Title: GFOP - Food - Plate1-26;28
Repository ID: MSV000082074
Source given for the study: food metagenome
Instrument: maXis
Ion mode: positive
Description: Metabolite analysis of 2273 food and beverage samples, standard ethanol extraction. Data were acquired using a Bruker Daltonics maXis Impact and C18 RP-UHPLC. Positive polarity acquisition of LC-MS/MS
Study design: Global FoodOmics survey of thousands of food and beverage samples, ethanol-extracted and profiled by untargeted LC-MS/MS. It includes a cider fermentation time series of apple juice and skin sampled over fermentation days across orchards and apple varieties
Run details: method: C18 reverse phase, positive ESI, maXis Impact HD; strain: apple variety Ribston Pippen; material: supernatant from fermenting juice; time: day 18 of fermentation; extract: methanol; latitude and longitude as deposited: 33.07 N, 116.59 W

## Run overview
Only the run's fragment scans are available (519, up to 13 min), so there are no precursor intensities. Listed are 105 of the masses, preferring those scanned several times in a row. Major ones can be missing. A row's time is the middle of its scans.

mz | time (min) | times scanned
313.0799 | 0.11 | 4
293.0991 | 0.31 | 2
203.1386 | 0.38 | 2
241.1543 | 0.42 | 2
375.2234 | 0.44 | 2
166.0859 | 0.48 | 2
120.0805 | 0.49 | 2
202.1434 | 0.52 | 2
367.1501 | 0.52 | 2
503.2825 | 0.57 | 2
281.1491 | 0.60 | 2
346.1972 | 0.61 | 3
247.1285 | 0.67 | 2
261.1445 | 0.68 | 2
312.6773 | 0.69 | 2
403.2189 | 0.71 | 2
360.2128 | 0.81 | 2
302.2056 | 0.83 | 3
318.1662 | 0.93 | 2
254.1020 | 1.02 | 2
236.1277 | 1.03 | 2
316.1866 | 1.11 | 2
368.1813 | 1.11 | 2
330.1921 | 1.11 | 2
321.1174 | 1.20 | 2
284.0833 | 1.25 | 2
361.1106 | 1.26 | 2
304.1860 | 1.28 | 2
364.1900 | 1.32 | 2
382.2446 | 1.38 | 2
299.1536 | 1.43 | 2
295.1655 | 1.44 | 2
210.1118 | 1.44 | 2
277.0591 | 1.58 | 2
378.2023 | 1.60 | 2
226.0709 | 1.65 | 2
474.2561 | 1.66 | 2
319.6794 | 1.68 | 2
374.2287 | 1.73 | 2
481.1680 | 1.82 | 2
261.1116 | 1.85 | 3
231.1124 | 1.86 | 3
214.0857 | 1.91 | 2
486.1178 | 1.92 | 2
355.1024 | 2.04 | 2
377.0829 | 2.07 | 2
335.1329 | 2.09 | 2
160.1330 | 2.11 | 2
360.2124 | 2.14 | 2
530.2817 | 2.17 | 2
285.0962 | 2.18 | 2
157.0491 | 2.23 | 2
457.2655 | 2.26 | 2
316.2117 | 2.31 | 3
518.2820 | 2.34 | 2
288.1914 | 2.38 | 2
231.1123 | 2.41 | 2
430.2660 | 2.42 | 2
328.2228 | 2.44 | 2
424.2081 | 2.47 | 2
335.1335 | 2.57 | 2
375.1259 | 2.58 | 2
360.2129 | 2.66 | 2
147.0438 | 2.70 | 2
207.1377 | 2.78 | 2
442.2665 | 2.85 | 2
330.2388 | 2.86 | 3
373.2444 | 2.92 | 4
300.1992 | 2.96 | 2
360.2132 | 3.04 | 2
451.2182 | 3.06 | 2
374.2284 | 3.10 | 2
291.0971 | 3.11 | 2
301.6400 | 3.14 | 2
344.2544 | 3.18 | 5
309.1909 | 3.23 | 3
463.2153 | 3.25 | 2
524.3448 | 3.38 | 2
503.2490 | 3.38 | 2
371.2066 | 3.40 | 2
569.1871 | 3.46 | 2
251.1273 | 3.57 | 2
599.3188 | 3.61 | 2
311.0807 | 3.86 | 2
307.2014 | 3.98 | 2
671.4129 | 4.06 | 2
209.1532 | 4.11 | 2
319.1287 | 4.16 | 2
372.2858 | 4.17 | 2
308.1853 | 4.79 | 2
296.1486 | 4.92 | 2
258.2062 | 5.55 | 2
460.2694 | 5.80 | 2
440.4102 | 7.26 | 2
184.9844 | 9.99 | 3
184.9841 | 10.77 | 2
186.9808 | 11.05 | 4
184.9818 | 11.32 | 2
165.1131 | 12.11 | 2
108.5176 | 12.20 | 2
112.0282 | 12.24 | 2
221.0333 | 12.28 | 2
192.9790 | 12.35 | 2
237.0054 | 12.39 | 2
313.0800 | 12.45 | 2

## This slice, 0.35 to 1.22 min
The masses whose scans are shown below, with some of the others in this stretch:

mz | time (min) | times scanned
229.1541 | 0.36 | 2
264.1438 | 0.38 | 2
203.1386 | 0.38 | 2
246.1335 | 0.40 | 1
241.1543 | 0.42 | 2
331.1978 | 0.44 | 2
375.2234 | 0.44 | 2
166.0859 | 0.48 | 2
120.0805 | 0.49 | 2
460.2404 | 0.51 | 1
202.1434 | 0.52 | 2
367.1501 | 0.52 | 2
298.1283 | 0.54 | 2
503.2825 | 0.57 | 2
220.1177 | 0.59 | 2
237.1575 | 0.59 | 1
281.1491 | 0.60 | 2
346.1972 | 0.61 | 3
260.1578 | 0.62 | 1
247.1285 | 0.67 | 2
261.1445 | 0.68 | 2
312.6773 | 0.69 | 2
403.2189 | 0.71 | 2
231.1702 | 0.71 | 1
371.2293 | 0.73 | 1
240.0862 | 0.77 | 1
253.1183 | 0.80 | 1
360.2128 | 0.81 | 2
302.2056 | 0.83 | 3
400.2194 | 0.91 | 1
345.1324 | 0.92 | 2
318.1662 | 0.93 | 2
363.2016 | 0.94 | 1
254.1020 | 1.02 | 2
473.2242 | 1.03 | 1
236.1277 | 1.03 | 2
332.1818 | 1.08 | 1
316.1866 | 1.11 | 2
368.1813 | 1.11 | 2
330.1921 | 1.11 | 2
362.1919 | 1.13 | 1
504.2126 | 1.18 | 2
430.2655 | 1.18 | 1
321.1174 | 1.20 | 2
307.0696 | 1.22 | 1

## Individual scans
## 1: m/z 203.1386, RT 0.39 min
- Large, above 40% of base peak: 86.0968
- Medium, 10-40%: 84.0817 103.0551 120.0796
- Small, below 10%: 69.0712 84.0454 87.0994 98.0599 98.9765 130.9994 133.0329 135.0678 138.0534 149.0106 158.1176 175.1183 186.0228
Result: C9H19N2O3+; most likely C9H18N2O3 as [M+H]+. No structure assigned. (p = 0.94). Likely class: Carboxylic acids and derivatives.
Possible structures for C9H18N2O3 [M+H]+ (probability): 0.10 Leu-ala, CC(C)CC(N)C(=O)NC(C)C(=O)O; 0.05 H-ile-ala-oh, CCC(C)C(N)C(=O)NC(C)C(=O)O; 0.04 Ala-Ile, CCC(C)C(NC(=O)C(C)N)C(=O)O; 0.81 not listed
Fragment ions: 158.1176 = C8H16NO2+ (CH3NO lost); 86.0968 = C5H12N+ (C4H7NO3 lost)

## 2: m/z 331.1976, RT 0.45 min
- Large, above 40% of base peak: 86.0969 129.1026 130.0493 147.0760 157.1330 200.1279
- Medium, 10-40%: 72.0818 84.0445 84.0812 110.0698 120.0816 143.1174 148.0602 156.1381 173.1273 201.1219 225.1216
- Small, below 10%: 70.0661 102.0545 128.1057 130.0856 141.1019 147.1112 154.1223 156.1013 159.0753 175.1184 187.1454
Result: C14H27N4O5+; most likely C14H26N4O5 as [M+H]+. No structure assigned. (p = 0.92).
Possible structures for C14H26N4O5 [M+H]+ (probability): 0.10 Ala-Leu-Gln, CC(C)CC(NC(=O)C(C)N)C(=O)NC(CCC(N)=O)C(=O)O; 0.06 Ile-Ala-Gln, CCC(C)C(N)C(=O)NC(C)C(=O)NC(CCC(N)=O)C(=O)O; 0.05 Leu-Ala-Gln, CC(C)CC(N)C(=O)NC(C)C(=O)NC(CCC(N)=O)C(=O)O; 0.05 Ala-Ile-Gln, CCC(C)C(NC(=O)C(C)N)C(=O)NC(CCC(N)=O)C(=O)O; 0.74 not listed
Fragment ions: 200.1279 = C10H18NO3+ (C4H9N3O2 lost); 175.1184 = C6H15N4O2+ (C8H12O3 lost); 173.1273 = C8H17N2O2+ (C6H10N2O3 lost); 159.0753 = C6H11N2O3+ (C8H16N2O2 lost); 157.1330 = C8H17N2O+ (C6H10N2O4 lost); 156.1381 = C9H18NO+ (C5H9N3O4 lost); 156.1013 = C8H14NO2+ (C6H13N3O3 lost); 154.1223 = C9H16NO+ (C5H11N3O4 lost); 148.0602 = C5H10NO4+ (C9H17N3O lost); 147.0760 = C5H11N2O3+ (C9H16N2O2 lost); 143.1174 = C7H15N2O+ (C7H12N2O4 lost); 141.1019 = C7H13N2O+ (C7H14N2O4 lost); 130.0856 = C6H12NO2+; 130.0493 = C5H8NO3+; 129.1026 = C6H13N2O+; 120.0816 = C8H10N+; 102.0545 = C4H8NO2+; 86.0969 = C5H12N+; 84.0812 = C5H10N+; 84.0445 = C4H6NO+

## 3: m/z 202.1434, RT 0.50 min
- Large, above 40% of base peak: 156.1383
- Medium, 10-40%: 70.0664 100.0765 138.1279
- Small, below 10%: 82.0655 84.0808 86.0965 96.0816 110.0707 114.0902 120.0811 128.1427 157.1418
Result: C10H20NO3+; most likely C10H19NO3 as [M+H]+. No structure assigned. (p = 0.96). Likely class: Carboxylic acids and derivatives.
Possible structures for C10H19NO3 [M+H]+ (probability): 0.08 CC(=O)C(C)NC(CC(C)C)C(=O)O (in silico); 0.07 CCC(C)C(NC(C)C(C)=O)C(=O)O (in silico); 0.85 not listed
Fragment ions: 156.1383 = C9H18NO+ (CH2O2 lost); 138.1279 = C9H16N+ (CH2O2 + H2O lost); 128.1427 = C8H18N+ (C2H2O3 lost); 100.0765 = C5H10NO+ (C5H10O2 lost); 86.0965 = C5H12N+ (C5H8O3 lost); 84.0808 = C5H10N+ (C5H10O3 lost); 82.0655 = C5H8N+ (C5H12O3 lost)

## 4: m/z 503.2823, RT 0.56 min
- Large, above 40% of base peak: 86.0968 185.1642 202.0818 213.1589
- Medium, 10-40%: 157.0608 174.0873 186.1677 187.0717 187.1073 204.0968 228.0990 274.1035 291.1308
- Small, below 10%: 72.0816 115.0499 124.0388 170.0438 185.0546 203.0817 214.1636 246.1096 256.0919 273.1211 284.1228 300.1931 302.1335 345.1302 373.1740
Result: C21H39N6O8+; most likely C21H38N6O8 as [M+H]+. No structure assigned. (p = 0.92).
Fragment ions: 345.1302 = C14H21N2O8+ (C7H18N4 lost); 302.1335 = C12H20N3O6+; 284.1228 = C12H18N3O5+; 274.1035 = C10H16N3O6+; 256.0919 = C10H14N3O5+; 228.0990 = C11H16O5+•; 213.1589 = C11H21N2O2+; 204.0968 = C7H14N3O4+; 203.0817 = C11H11N2O2+; 202.0818 = C7H12N3O4+; 187.1073 = C8H15N2O3+; 185.1642 = C10H21N2O+; 185.0546 = C7H9N2O4+; 174.0873 = C6H12N3O3+; 170.0438 = C7H8NO4+; 157.0608 = C6H9N2O3+; 124.0388 = C6H6NO2+; 115.0499 = C4H7N2O2+; 86.0968 = C5H12N+; 72.0816 = C4H10N+

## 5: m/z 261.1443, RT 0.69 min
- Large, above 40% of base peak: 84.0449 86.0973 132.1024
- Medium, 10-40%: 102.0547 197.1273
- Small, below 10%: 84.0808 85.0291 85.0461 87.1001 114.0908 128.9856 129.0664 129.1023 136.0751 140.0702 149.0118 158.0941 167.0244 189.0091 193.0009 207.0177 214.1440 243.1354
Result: C11H21N2O5+; most likely C11H20N2O5 as [M+H]+. No structure assigned. (p = 0.97). Likely class: Carboxylic acids and derivatives.
Possible structures for C11H20N2O5 [M+H]+ (probability): 0.50 Glu-Leu, CC(C)CC(NC(=O)C(N)CCC(=O)O)C(=O)O; 0.04 glutamylisoleucine, CCC(C)C(NC(=O)C(N)CCC(=O)O)C(=O)O; 0.46 not listed
Fragment ions: 197.1273 = C10H17N2O2+ (CH2O2 + H2O lost); 140.0702 = C7H10NO2+ (C4H11NO3 lost); 136.0751 = C8H10NO+; 132.1024 = C6H14NO2+ (C5H7NO3 lost); 129.1023 = C6H13N2O+ (C5H8O4 lost); 114.0908 = C6H12NO+ (C5H9NO4 lost); 102.0547 = C4H8NO2+ (C7H13NO3 lost); 86.0973 = C5H12N+ (C6H9NO5 lost); 84.0808 = C5H10N+ (C6H11NO5 lost); 84.0449 = C4H6NO+ (C7H15NO4 lost)

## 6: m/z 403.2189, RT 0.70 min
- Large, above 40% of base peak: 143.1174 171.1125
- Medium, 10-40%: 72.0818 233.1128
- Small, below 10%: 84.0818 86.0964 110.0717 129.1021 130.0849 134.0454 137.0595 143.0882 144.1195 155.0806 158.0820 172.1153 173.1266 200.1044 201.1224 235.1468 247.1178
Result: C17H31N4O7+; most likely C17H30N4O7 as [M+H]+. No structure assigned. (p = 0.96).
Fragment ions: 233.1128 = C9H17N2O5+ (C8H14N2O2 lost); 171.1125 = C8H15N2O2+; 155.0806 = C7H11N2O2+; 143.1174 = C7H15N2O+; 137.0595 = C8H9O2+; 129.1021 = C6H13N2O+; 110.0717 = C5H8N3+; 86.0964 = C5H12N+

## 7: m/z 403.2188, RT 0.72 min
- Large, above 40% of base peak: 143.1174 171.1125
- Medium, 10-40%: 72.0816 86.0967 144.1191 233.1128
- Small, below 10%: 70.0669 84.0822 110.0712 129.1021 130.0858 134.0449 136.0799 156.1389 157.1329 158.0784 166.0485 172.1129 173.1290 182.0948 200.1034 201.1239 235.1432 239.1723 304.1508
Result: C17H31N4O7+; most likely C17H30N4O7 as [M+H]+. No structure assigned. (p = 0.96).
Fragment ions: 233.1128 = C9H17N2O5+ (C8H14N2O2 lost); 200.1034 = C8H14N3O3+; 173.1290 = C8H17N2O2+; 171.1125 = C8H15N2O2+; 156.1389 = C9H18NO+; 143.1174 = C7H15N2O+; 130.0858 = C6H12NO2+; 129.1021 = C6H13N2O+; 110.0712 = C5H8N3+; 86.0967 = C5H12N+; 72.0816 = C4H10N+

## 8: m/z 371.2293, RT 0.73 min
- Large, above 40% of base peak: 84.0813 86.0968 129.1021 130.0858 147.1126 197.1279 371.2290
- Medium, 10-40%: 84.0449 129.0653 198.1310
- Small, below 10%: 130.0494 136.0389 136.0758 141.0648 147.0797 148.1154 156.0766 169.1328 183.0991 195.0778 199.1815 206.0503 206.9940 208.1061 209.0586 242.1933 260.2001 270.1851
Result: Composition C17H31N4O5+; not identified further. (p = 1.00). Likely class: Polypeptides.
Possible structures (probability): 0.21 Pyroglutamylisoleucyllysine, CCC(C)C(NC(=O)C1CCC(=O)N1)C(=O)NC(CCCCN)C(=O)O as [M+H]+; 0.07 PyroGlu-Leu-Lys, CC(C)CC(NC(=O)C1CCC(=O)N1)C(=O)NC(CCCCN)C(=O)O as [M+H]+; 0.04 glutamylisoleucyllysine, CCC(C)C(NC(=O)C(N)CCC(=O)O)C(=O)NC(CCCCN)C(=O)O as [M+H-H2O]+; 0.04 glutamylleucyllysine, CC(C)CC(NC(=O)C(N)CCC(=O)O)C(=O)NC(CCCCN)C(=O)O as [M+H-H2O]+; 0.64 not listed
Fragment ions: 371.2290 = C17H31N4O5+ precursor; 197.1279 = C10H17N2O2+ (C7H14N2O3 lost); 169.1328 = C9H17N2O+; 156.0766 = C6H10N3O2+; 147.1126 = C6H15N2O2+; 147.0797 = C10H11O+; 141.0648 = C6H9N2O2+; 136.0758 = C8H10NO+; 136.0389 = C7H6NO2+; 130.0858 = C6H12NO2+; 130.0494 = C5H8NO3+; 129.1021 = C6H13N2O+; 129.0653 = C5H9N2O2+; 86.0968 = C5H12N+; 84.0813 = C5H10N+; 84.0449 = C4H6NO+

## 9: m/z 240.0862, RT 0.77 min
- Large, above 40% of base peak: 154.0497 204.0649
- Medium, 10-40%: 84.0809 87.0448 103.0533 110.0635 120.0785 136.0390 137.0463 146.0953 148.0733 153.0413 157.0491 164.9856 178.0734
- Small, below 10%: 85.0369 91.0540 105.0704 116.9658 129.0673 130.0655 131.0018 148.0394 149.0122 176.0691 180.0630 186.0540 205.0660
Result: C11H14NO5+; most likely C11H13NO5 as [M+H]+. No structure assigned. (p = 0.98). Likely class: Carboxylic acids and derivatives.
Possible structures for C11H13NO5 [M+H]+ (probability): 0.12 O=C(O)CCCNc1cc(C(=O)O)ccc1O (in silico); 0.04 O=C(O)CCCNc1c(O)cccc1C(=O)O (in silico); 0.84 not listed
Fragment ions: 204.0649 = C11H10NO3+ (2 H2O lost); 186.0540 = C11H8NO2+ (3 H2O lost); 157.0491 = C7H9O4+ (C4H5NO lost); 154.0497 = C7H8NO3+ (C4H6O2 lost); 153.0413 = C7H7NO3+•; 148.0394 = C8H6NO2+ (C3H8O3 lost); 137.0463 = C7H7NO2+•; 136.0390 = C7H6NO2+ (C4H8O3 lost); 130.0655 = C9H8N+ (C2H6O5 lost); 105.0704 = C8H9+ (C3H5NO5 lost); 103.0533 = C8H7+ (C3H7NO5 lost); 91.0540 = C7H7+ (C4H7NO5 lost); 87.0448 = C4H7O2+ (C7H7NO3 lost); 84.0809 = C5H10N+ (C6H4O5 lost)

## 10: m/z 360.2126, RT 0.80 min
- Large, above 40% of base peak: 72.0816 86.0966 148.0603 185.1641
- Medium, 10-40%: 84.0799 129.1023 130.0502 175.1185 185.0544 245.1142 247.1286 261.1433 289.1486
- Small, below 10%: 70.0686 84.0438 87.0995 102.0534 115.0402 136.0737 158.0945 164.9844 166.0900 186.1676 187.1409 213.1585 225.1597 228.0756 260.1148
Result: C16H30N3O6+; most likely C16H29N3O6 as [M+H]+. No structure assigned. (p = 0.96).
Fragment ions: 261.1433 = C11H21N2O5+ (C5H9NO lost); 247.1286 = C10H19N2O5+ (C6H11NO lost); 245.1142 = C10H17N2O5+ (C6H13NO lost); 225.1597 = C12H21N2O2+ (C4H9NO4 lost); 213.1585 = C11H21N2O2+ (C5H9NO4 lost); 185.1641 = C10H21N2O+ (C6H9NO5 lost); 148.0603 = C5H10NO4+; 130.0502 = C5H8NO3+; 129.1023 = C6H13N2O+; 86.0966 = C5H12N+; 84.0799 = C5H10N+; 84.0438 = C4H6NO+; 72.0816 = C4H10N+

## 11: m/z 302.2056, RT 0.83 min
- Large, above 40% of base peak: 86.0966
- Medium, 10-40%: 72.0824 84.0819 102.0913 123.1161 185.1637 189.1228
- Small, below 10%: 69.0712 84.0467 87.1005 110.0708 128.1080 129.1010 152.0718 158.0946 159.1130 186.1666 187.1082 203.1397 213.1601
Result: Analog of H-Leu-Ile-OH (CCC(C)C(NC(=O)C(N)CC(C)C)C(=O)O); mass difference +57.0215, +C2H3NO. Likely C14H27N3O4, observed as [M+H]+. The link is tentative.
Fragment ions: 203.1397 = C9H19N2O3+ (C5H9NO lost); 189.1228 = C8H17N2O3+ (C6H11NO lost); 185.1637 = C10H21N2O+ (C4H7NO3 lost); 86.0966 = C5H12N+

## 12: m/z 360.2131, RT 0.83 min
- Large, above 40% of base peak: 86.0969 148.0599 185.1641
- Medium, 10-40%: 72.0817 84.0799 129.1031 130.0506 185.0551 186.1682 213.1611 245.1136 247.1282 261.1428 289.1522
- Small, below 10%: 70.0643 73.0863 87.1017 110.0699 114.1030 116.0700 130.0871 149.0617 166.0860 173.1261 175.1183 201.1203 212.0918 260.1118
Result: C16H30N3O6+; most likely C16H29N3O6 as [M+H]+. No structure assigned. (p = 0.95).
Fragment ions: 260.1118 = C11H18NO6+ (C5H12N2 lost); 247.1282 = C10H19N2O5+ (C6H11NO lost); 245.1136 = C10H17N2O5+ (C6H13NO lost); 212.0918 = C10H14NO4+ (C6H16N2O2 lost); 185.1641 = C10H21N2O+ (C6H9NO5 lost); 185.0551 = C7H9N2O4+ (C9H21NO2 lost); 166.0860 = C9H12NO2+ (C7H18N2O4 lost); 148.0599 = C5H10NO4+; 130.0506 = C5H8NO3+; 129.1031 = C6H13N2O+; 116.0700 = C5H10NO2+; 114.1030 = C5H12N3+; 86.0969 = C5H12N+; 84.0799 = C5H10N+; 72.0817 = C4H10N+; 70.0643 = C4H8N+

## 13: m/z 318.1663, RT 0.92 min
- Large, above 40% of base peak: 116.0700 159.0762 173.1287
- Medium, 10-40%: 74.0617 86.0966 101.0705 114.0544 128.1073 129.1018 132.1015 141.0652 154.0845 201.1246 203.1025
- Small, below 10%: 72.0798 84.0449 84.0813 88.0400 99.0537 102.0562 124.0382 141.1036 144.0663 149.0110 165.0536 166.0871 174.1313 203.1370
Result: C13H24N3O6+; most likely C13H23N3O6 as [M+H]+. No structure assigned. (p = 0.91).
Fragment ions: 203.1025 = C8H15N2O4+ (C5H9NO2 lost); 173.1287 = C8H17N2O2+ (C5H7NO4 lost); 165.0536 = C9H9O3+; 159.0762 = C6H11N2O3+ (C7H13NO3 lost); 144.0663 = C6H10NO3+ (C7H14N2O3 lost); 141.0652 = C6H9N2O2+ (C7H15NO4 lost); 132.1015 = C6H14NO2+ (C7H10N2O4 lost); 129.1018 = C6H13N2O+ (C7H11NO5 lost); 128.1073 = C7H14NO+ (C6H10N2O5 lost); 124.0382 = C6H6NO2+ (C7H18N2O4 lost); 116.0700 = C5H10NO2+; 114.0544 = C5H8NO2+; 101.0705 = C4H9N2O+; 88.0400 = C3H6NO2+; 86.0966 = C5H12N+; 84.0813 = C5H10N+; 84.0449 = C4H6NO+; 72.0798 = C4H10N+

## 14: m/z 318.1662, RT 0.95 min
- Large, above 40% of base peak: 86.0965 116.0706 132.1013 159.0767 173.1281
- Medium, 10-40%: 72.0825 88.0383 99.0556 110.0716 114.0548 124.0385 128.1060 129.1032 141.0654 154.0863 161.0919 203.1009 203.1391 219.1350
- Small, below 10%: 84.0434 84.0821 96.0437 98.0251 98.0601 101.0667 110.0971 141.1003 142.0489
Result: C13H24N3O6+; most likely C13H23N3O6 as [M+H]+. No structure assigned. (p = 0.95).
Possible structures for C13H23N3O6 [M+H]+ (probability): 0.06 Asp-Ala-Ile, CCC(C)C(NC(=O)C(C)NC(=O)C(N)CC(=O)O)C(=O)O; 0.06 Asp-Ala-Leu, CC(C)CC(NC(=O)C(C)NC(=O)C(N)CC(=O)O)C(=O)O; 0.88 not listed
Fragment ions: 203.1391 = C9H19N2O3+ (C4H5NO3 lost); 173.1281 = C8H17N2O2+ (C5H7NO4 lost); 161.0919 = C6H13N2O3+ (C7H11NO3 lost); 159.0767 = C6H11N2O3+ (C7H13NO3 lost); 154.0863 = C8H12NO2+ (C5H12N2O4 lost); 142.0489 = C6H8NO3+ (C7H16N2O3 lost); 141.0654 = C6H9N2O2+ (C7H15NO4 lost); 132.1013 = C6H14NO2+ (C7H10N2O4 lost); 128.1060 = C7H14NO+ (C6H10N2O5 lost); 124.0385 = C6H6NO2+ (C7H18N2O4 lost); 116.0706 = C5H10NO2+; 114.0548 = C5H8NO2+; 110.0971 = C7H12N+; 110.0716 = C5H8N3+; 99.0556 = C4H7N2O+; 98.0601 = C5H8NO+; 96.0437 = C5H6NO+; 88.0383 = C3H6NO2+; 86.0965 = C5H12N+; 84.0434 = C4H6NO+

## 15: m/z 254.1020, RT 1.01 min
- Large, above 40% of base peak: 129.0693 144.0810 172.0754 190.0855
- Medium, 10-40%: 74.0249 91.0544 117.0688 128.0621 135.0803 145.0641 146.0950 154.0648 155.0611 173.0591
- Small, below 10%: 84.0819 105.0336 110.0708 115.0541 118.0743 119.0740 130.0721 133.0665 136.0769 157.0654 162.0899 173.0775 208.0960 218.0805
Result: C12H16NO5+; most likely C12H15NO5 as [M+H]+. No structure assigned. (p = 0.99).
Fragment ions: 218.0805 = C12H12NO3+ (2 H2O lost); 208.0960 = C11H14NO3+ (CH2O2 lost); 190.0855 = C11H12NO2+ (CH2O2 + H2O lost); 173.0591 = C11H9O2+; 172.0754 = C11H10NO+; 154.0648 = C11H8N+; 145.0641 = C10H9O+ (C2H7NO4 lost); 144.0810 = C10H10N+ (C2H6O5 lost); 135.0803 = C9H11O+ (C3H5NO4 lost); 129.0693 = C10H9+ (C2H7NO5 lost); 128.0621 = C10H8+•; 117.0688 = C9H9+ (C3H7NO5 lost); 115.0541 = C9H7+ (C3H9NO5 lost); 91.0544 = C7H7+ (C5H9NO5 lost)

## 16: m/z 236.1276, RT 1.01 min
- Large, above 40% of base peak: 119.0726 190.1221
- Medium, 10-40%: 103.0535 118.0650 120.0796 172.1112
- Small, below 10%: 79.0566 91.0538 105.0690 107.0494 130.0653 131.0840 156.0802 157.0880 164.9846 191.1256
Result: C13H18NO3+; most likely C13H17NO3 as [M+H]+. No structure assigned. (p = 0.93). Likely class: Carboxylic acids and derivatives.
Possible structures for C13H17NO3 [M+H]+ (probability): 0.19 CC(=O)C(C)NC(Cc1ccccc1)C(=O)O (in silico); 0.81 not listed
Fragment ions: 190.1221 = C12H16NO+ (CH2O2 lost); 172.1112 = C12H14N+ (CH2O2 + H2O lost); 156.0802 = C11H10N+; 119.0726 = C8H9N+•; 118.0650 = C8H8N+ (C5H10O3 lost); 105.0690 = C8H9+ (C5H9NO3 lost); 103.0535 = C8H7+ (C5H11NO3 lost); 91.0538 = C7H7+ (C6H11NO3 lost)

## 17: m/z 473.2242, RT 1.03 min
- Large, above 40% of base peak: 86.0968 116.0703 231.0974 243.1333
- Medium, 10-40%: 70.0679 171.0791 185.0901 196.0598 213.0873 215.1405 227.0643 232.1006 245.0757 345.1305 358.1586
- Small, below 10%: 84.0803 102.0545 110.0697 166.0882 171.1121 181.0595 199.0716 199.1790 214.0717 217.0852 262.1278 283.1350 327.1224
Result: C20H33N4O9+; most likely C20H32N4O9 as [M+H]+. No structure assigned. (p = 0.94). Likely class: Polypeptides.
Possible structures for C20H32N4O9 [M+H]+ (probability): 0.09 CC(C)CC(N)C(=O)NC(CCC(=O)O)C(=O)NC(CC(=O)O)C(=O)N1CCCC1C(=O)O (in silico); 0.07 CCC(C)C(N)C(=O)NC(CCC(=O)O)C(=O)NC(CC(=O)O)C(=O)N1CCCC1C(=O)O (in silico); 0.84 not listed
Fragment ions: 358.1586 = C15H24N3O7+ (C5H9NO2 lost); 345.1305 = C14H21N2O8+ (C6H12N2O lost); 262.1278 = C11H20NO6+; 245.0757 = C9H13N2O6+; 243.1333 = C11H19N2O4+; 231.0974 = C9H15N2O5+; 217.0852 = C13H13O3+; 215.1405 = C13H17N3+•; 214.0717 = C9H12NO5+; 213.0873 = C9H13N2O4+; 199.0716 = C8H11N2O4+; 196.0598 = C9H10NO4+; 171.1121 = C8H15N2O2+; 171.0791 = C10H9N3+•; 116.0703 = C5H10NO2+; 102.0545 = C4H8NO2+; 86.0968 = C5H12N+; 84.0803 = C5H10N+

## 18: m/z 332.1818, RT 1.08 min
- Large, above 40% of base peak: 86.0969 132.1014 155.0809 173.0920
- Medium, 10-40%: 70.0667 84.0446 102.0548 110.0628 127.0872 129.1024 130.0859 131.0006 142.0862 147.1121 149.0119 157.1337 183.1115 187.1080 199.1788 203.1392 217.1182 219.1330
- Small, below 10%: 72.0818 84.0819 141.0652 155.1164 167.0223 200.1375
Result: C14H26N3O6+; most likely C14H25N3O6 as [M+H]+. No structure assigned. (p = 0.95).
Possible structures for C14H25N3O6 [M+H]+ (probability): 0.08 Glu-Ala-Leu, CC(C)CC(NC(=O)C(C)NC(=O)C(N)CCC(=O)O)C(=O)O; 0.04 Glu-Ala-Ile, CCC(C)C(NC(=O)C(C)NC(=O)C(N)CCC(=O)O)C(=O)O; 0.88 not listed
Fragment ions: 219.1330 = C9H19N2O4+ (C5H7NO2 lost); 217.1182 = C9H17N2O4+ (C5H9NO2 lost); 203.1392 = C9H19N2O3+ (C5H7NO3 lost); 187.1080 = C8H15N2O3+ (C6H11NO3 lost); 173.0920 = C7H13N2O3+ (C7H13NO3 lost); 157.1337 = C8H17N2O+ (C6H9NO5 lost); 155.0809 = C7H11N2O2+ (C7H15NO4 lost); 147.1121 = C6H15N2O2+ (C8H11NO4 lost); 142.0862 = C7H12NO2+ (C7H14N2O4 lost); 141.0652 = C6H9N2O2+ (C8H17NO4 lost); 132.1014 = C6H14NO2+; 130.0859 = C6H12NO2+; 129.1024 = C6H13N2O+; 127.0872 = C6H11N2O+; 102.0548 = C4H8NO2+; 86.0969 = C5H12N+; 84.0446 = C4H6NO+

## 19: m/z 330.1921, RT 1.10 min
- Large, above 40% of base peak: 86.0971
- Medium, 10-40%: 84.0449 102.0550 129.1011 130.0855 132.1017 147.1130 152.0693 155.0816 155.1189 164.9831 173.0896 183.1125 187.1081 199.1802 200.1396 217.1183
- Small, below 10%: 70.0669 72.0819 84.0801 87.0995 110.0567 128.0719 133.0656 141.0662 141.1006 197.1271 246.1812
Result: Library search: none. Ranked ion formulas (unconfirmed): C17H24N5O2+, score 0.10. Small ions: 155.0816 C7H11N2O2+, 102.0550 C4H8NO2+, 86.0971 C5H12N+, 84.0801 C5H10N+, 84.0449 C4H6NO+.

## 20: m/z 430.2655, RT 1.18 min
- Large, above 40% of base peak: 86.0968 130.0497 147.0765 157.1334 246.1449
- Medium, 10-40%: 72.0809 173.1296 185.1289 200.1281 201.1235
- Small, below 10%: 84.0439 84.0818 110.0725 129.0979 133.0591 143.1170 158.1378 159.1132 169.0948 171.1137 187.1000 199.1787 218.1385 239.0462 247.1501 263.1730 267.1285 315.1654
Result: C19H36N5O6+; most likely C19H35N5O6 as [M+H]+. No structure assigned. (p = 0.95). Likely class: Polypeptides.
Possible structures for C19H35N5O6 [M+H]+ (probability): 0.06 CCC(C)C(NC(=O)C(C)N)C(=O)NC(C(=O)NC(CCC(N)=O)C(=O)O)C(C)C (in silico); 0.04 CC(C)CC(NC(=O)C(C)N)C(=O)NC(C(=O)NC(CCC(N)=O)C(=O)O)C(C)C (in silico); 0.90 not listed
Fragment ions: 315.1654 = C13H23N4O5+ (C6H13NO lost); 267.1285 = C8H19N4O6+ (C11H17N lost); 246.1449 = C10H20N3O4+ (C9H16N2O2 lost); 218.1385 = C10H20NO4+; 201.1235 = C9H17N2O3+; 200.1281 = C10H18NO3+; 185.1289 = C9H17N2O2+; 159.1132 = C7H15N2O2+; 157.1334 = C8H17N2O+; 147.0765 = C5H11N2O3+; 143.1170 = C7H15N2O+; 130.0497 = C5H8NO3+; 86.0968 = C5H12N+; 84.0439 = C4H6NO+; 72.0809 = C4H10N+

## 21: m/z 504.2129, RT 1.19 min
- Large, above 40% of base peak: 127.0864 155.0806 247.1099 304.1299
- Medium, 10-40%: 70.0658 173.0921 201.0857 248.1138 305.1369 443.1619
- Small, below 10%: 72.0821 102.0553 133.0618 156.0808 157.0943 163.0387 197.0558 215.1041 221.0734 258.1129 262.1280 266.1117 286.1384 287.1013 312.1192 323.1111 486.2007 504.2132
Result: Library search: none. Ranked ion formulas (unconfirmed): C28H30N3O6+, score 0.26. Small ions: 173.0921 C7H13N2O3+, 156.0808 C11H10N+, 102.0553 C4H8NO2+, 70.0658 C4H8N+.

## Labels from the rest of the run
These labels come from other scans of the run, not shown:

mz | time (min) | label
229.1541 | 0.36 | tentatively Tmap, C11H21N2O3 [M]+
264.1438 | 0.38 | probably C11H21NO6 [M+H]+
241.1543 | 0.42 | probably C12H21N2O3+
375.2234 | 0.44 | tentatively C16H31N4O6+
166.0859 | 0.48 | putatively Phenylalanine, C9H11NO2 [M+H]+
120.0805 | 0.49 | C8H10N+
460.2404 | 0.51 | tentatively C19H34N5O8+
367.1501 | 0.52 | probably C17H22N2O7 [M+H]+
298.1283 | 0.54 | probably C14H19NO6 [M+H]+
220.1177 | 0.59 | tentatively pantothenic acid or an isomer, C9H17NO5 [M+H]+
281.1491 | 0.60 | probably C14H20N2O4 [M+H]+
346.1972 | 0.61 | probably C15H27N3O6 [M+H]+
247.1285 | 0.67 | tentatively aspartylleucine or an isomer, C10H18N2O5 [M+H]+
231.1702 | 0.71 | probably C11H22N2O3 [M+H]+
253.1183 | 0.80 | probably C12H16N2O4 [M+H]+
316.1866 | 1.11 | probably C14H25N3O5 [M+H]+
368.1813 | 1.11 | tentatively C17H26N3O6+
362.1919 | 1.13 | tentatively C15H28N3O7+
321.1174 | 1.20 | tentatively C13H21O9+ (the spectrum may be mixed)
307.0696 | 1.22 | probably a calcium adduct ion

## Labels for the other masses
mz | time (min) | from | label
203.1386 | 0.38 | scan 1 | probably C9H18N2O3 [M+H]+
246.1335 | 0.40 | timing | probably [M+H-H2O]+ of the molecule that gives 264.1438 (C11H21NO6)
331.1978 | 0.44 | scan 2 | probably C14H26N4O5 [M+H]+
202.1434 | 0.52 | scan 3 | probably C10H19NO3 [M+H]+
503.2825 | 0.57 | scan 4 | probably C21H38N6O8 [M+H]+
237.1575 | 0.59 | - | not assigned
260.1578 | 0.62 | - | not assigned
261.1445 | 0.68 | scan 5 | probably C11H20N2O5 [M+H]+
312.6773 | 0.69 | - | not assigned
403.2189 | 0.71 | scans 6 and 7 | probably C17H30N4O7 [M+H]+
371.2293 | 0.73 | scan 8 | C17H31N4O5+
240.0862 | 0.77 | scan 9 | probably C11H13NO5 [M+H]+
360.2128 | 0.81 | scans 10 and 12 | probably C16H29N3O6 [M+H]+
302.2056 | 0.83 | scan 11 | probably C14H27N3O4 [M+H]+
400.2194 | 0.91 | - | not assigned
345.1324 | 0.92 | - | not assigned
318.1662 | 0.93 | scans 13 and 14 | probably C13H23N3O6 [M+H]+
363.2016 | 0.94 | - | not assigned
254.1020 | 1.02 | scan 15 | probably C12H15NO5 [M+H]+
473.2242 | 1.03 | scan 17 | probably C20H32N4O9 [M+H]+
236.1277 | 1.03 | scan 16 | probably C13H17NO3 [M+H]+
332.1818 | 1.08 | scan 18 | probably C14H25N3O6 [M+H]+
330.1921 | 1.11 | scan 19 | not assigned
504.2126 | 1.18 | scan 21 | not assigned
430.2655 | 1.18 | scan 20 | probably C19H35N5O6 [M+H]+

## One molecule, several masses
- At 0.38 min, 2 masses probably come from one molecule, C11H21NO6: 264.1438 [M+H]+ and 246.1335 [M+H-H2O]+.